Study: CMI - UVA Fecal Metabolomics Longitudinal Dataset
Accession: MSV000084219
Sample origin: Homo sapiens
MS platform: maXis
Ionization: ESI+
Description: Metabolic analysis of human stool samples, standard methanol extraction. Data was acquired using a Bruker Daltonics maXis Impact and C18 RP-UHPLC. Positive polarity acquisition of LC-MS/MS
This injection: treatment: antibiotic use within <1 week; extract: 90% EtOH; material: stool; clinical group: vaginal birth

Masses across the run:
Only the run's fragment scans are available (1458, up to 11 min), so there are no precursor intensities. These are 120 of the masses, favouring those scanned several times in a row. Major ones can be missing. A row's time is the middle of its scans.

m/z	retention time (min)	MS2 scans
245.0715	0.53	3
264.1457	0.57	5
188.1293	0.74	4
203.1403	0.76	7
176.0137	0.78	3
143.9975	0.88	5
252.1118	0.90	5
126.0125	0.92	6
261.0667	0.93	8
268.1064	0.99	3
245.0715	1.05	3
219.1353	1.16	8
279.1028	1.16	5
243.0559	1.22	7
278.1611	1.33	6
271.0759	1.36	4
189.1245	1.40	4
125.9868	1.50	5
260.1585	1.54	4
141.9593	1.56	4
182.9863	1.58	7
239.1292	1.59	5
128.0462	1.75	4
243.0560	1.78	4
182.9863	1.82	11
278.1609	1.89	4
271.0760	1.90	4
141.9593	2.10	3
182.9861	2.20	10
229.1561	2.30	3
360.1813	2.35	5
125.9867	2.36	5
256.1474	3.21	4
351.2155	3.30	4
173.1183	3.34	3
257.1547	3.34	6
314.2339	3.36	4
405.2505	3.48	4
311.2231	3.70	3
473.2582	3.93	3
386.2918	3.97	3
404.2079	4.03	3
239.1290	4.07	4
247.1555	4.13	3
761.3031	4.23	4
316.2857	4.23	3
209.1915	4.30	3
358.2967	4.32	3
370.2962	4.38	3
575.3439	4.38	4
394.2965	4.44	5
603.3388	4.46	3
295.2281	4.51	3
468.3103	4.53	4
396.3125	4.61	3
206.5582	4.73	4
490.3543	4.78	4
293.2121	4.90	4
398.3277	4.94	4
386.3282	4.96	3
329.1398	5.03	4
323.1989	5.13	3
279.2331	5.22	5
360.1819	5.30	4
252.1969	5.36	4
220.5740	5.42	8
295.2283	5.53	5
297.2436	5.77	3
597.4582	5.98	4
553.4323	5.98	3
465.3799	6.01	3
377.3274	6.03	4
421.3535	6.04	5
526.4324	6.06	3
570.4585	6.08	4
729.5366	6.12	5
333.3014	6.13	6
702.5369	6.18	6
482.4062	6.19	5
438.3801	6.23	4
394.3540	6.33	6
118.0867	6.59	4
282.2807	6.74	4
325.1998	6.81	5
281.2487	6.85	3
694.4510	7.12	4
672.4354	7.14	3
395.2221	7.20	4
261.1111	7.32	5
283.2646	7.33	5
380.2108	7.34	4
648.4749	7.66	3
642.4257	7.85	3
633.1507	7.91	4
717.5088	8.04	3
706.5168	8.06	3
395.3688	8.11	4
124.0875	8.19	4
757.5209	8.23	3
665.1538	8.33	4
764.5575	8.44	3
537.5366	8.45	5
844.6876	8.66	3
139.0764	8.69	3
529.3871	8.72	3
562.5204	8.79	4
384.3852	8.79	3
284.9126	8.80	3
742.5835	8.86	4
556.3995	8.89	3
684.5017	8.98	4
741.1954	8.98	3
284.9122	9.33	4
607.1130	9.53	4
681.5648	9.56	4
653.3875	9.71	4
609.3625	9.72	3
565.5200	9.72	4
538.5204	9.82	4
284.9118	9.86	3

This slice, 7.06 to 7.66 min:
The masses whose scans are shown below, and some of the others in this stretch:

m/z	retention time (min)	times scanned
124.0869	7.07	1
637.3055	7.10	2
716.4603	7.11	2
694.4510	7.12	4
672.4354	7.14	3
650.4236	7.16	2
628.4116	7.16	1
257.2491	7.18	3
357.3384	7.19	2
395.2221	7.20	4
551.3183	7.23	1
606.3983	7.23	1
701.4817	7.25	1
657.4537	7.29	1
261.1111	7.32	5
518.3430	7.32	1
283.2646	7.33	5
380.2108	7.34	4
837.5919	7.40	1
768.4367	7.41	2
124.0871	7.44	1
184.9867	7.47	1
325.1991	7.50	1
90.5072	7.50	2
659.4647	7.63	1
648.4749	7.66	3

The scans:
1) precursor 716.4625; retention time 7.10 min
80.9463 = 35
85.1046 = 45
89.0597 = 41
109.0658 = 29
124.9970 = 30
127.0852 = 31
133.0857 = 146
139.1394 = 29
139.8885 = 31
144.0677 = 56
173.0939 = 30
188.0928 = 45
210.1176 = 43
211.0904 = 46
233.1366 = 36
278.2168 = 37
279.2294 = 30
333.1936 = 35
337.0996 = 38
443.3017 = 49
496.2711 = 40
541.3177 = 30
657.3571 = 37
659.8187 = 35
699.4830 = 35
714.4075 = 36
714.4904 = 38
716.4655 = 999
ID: Ion formula probably C34H70NO12S+.

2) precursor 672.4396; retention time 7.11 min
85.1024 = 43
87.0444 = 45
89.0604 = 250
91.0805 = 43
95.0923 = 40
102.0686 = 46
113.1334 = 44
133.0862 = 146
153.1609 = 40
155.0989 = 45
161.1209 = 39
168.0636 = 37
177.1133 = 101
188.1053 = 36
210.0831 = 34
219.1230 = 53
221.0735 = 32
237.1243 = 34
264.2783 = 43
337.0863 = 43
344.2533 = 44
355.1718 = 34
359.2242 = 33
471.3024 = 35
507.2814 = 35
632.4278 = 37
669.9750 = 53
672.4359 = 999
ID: Fragments with one fitting formula: 113.1334 C8H17+, 89.0604 C4H9O2+, 87.0444 C4H7O2+, 85.1024 C6H13+.

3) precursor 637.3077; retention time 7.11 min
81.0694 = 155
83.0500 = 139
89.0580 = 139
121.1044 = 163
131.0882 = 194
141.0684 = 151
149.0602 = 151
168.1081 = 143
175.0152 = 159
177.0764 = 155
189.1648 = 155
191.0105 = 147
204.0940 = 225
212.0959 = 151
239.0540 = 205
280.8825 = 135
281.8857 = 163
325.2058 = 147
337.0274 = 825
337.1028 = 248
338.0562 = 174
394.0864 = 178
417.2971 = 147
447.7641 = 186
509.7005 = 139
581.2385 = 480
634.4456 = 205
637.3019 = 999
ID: [M+Na]+ of C23H46N6O13; a weak lead is Neomycin, NCC1OC(OC2C(CO)OC(OC3C(O)C(N)CC(N)C3OC3OC(CN)C(O)C(O)C3N)C2O)C(N)C(O)C1O or something close to it. This scan alone may not settle the call.
Chance of each structure for C23H46N6O13 [M+Na]+: 0.36 Neomycin, NCC1OC(OC2C(CO)OC(OC3C(O)C(N)CC(N)C3OC3OC(CN)C(O)C(O)C3N)C2O)C(N)C(O)C1O; 0.64 other
Assigned peaks: 81.0694: C6H9+; 83.0500: C5H7O+; 149.0602: C9H9O2+; 189.1648: C14H21+; 212.0959: C13H12N2O+•; 581.2385: C19H38N6NaO13+ (C4H8 lost); 637.3019: precursor

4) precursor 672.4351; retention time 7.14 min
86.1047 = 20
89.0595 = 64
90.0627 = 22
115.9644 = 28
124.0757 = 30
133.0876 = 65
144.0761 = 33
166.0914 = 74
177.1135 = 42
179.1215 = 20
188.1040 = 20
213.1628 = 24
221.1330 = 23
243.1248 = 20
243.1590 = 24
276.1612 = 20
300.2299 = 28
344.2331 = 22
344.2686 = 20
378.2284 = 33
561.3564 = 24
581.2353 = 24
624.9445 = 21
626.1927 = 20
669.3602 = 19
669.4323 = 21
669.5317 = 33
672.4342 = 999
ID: Fragments with one fitting formula: 89.0595 C4H9O2+.

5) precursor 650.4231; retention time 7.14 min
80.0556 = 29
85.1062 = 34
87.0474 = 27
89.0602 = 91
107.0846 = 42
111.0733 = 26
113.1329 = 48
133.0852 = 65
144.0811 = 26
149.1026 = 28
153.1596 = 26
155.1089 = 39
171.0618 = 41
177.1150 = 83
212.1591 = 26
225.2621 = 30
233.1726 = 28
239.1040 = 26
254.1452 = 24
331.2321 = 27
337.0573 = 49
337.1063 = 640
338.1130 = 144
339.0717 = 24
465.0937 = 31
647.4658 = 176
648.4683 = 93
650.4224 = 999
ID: Fragments with one fitting formula: 113.1329 C8H17+, 89.0602 C4H9O2+.

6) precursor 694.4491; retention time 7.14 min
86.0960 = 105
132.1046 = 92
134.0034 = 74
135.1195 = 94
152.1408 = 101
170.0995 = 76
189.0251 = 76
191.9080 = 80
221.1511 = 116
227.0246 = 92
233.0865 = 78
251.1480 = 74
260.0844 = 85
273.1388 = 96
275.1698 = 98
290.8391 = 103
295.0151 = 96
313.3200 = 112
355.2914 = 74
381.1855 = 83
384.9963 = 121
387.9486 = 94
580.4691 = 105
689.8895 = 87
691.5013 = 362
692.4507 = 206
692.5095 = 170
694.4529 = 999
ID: Fragments with one fitting formula: 86.0960 C5H12N+.

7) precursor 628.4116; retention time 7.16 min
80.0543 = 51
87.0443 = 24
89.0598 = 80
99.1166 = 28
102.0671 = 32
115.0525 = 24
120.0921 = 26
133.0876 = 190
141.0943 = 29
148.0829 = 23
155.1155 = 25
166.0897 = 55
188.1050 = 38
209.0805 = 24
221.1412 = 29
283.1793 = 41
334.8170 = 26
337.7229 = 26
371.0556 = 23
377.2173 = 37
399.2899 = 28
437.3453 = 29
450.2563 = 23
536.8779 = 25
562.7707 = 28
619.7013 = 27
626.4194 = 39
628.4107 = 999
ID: Ion formula probably C30H62NO10S+.

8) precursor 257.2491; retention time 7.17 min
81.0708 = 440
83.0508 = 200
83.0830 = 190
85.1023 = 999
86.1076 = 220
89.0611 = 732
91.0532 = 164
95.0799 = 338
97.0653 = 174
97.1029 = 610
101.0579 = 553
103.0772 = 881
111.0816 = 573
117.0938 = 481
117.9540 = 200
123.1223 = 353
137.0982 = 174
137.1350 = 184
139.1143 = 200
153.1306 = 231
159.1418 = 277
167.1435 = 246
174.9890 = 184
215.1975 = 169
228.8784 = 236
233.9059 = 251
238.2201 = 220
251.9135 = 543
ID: Fragments with one fitting formula: 89.0611 C4H9O2+, 85.1023 C6H13+.

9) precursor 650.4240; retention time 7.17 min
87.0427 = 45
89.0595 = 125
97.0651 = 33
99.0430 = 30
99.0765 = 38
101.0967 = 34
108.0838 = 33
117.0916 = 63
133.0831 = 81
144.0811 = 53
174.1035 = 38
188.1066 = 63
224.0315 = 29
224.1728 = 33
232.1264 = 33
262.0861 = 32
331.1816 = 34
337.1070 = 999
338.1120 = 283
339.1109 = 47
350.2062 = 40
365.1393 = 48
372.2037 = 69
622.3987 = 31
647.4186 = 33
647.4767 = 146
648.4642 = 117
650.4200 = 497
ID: Fragments with one fitting formula: 144.0811 C10H10N+, 89.0595 C4H9O2+.

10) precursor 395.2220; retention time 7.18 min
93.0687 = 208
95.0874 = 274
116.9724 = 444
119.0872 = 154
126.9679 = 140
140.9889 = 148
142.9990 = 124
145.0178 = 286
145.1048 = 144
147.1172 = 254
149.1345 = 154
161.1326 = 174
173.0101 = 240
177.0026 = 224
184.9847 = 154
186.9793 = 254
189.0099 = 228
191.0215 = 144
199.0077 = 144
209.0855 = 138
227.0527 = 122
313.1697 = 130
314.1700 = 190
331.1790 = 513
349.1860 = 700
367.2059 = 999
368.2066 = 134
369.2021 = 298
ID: Fragments with one fitting formula: 161.1326 C12H17+, 147.1172 C11H15+, 142.9990 C5H3O5+.

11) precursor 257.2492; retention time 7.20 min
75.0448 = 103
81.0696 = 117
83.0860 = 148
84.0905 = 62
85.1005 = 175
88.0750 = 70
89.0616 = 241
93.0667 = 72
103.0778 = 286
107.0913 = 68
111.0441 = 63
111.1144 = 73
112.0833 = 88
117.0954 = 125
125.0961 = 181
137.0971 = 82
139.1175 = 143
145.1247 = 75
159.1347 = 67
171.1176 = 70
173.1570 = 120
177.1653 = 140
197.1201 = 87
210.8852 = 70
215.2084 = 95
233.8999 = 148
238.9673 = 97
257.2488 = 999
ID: The ion is C16H33O2+.

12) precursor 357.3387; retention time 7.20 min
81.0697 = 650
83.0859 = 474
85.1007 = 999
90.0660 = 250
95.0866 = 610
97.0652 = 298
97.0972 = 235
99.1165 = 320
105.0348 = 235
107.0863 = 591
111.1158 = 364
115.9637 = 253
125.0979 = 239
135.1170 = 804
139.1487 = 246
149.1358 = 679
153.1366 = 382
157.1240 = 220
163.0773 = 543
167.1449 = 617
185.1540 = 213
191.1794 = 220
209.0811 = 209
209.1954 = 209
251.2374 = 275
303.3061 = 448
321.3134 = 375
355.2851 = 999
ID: The ion is C22H45O3+. This scan alone may not settle the call.

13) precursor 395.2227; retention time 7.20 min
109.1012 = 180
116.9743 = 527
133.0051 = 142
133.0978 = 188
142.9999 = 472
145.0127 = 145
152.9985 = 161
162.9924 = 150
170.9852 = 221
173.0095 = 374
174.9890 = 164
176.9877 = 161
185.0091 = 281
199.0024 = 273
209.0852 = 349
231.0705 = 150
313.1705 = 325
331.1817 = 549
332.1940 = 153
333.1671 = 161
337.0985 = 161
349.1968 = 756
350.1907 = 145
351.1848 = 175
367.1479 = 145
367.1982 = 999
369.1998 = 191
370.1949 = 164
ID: Fragments with one fitting formula: 173.0095 C6H5O6+, 133.0978 C5H13N2O2+, 109.1012 C8H13+.

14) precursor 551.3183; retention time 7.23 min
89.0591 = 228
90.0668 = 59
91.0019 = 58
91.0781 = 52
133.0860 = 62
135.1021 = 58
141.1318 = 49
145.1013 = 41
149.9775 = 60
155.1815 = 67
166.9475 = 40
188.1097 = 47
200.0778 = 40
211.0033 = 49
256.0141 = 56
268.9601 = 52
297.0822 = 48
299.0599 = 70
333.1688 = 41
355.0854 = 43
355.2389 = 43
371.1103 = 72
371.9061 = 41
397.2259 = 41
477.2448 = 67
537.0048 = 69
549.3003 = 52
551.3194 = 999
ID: Fragments with one fitting formula: 145.1013 C11H13+, 135.1021 C6H15O3+.

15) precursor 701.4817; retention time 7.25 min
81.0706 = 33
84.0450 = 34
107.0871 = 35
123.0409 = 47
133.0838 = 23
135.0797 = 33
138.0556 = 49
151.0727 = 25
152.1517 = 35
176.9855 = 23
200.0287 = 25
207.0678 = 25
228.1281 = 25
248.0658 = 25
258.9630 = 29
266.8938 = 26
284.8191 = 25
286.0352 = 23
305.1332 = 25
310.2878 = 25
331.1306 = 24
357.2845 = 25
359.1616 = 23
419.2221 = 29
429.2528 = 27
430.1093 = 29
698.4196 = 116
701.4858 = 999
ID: Fragments with one fitting formula: 84.0450 C4H6NO+, 81.0706 C6H9+.

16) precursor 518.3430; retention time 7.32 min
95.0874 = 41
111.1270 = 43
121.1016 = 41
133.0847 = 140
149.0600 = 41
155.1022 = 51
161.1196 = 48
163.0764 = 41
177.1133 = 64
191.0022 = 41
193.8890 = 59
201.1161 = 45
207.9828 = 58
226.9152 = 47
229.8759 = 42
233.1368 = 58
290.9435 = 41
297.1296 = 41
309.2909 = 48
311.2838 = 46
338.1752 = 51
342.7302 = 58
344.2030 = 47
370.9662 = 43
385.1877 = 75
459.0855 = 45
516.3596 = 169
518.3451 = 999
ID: Fragments with one fitting formula: 121.1016 C9H13+.

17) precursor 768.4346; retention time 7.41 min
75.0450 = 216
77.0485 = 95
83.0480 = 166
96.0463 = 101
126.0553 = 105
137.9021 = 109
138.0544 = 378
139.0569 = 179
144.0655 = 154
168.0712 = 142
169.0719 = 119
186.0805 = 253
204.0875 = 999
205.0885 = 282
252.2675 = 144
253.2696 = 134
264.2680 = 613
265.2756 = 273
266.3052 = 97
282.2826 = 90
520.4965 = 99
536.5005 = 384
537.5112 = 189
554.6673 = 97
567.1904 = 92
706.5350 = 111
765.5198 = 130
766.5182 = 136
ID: Ion formula probably C36H66NO16+. This scan alone may not settle the call.

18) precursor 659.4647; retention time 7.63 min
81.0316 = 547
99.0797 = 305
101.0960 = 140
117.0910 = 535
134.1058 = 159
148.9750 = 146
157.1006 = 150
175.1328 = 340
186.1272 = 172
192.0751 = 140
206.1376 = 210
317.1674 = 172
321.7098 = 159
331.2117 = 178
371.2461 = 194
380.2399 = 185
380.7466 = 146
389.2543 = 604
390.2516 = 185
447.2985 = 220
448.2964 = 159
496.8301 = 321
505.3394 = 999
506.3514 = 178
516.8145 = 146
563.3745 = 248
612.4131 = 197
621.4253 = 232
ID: No confident match or formula.

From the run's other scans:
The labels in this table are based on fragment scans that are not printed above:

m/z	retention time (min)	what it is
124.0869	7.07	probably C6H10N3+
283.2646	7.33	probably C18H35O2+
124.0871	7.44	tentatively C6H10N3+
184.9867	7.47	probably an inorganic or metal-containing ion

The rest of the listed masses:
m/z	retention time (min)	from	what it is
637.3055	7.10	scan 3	tentatively Neomycin or an isomer, C23H46N6O13 [M+Na]+
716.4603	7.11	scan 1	tentatively C34H70NO12S+, in a PEG-type series, so probably a contaminant
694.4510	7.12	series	probably an ethoxylated polymer, in a series with steps of C2H4O
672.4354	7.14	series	probably an ethoxylated polymer, in a series with steps of C2H4O
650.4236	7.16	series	probably an ethoxylated polymer, in a series with steps of C2H4O
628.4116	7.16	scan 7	tentatively C30H62NO10S+, in a PEG-type series, so probably a contaminant
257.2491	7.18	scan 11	probably C16H33O2+
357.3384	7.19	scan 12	probably C22H45O3+
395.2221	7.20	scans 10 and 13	not assigned
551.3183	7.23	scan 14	not assigned
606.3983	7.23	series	probably an ethoxylated polymer, in a series with steps of C2H4O
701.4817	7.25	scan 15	not assigned
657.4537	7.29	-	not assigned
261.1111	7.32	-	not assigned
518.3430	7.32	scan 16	not assigned
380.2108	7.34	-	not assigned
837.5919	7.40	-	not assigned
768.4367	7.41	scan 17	tentatively C36H66NO16+
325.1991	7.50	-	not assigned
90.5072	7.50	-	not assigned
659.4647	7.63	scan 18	not assigned
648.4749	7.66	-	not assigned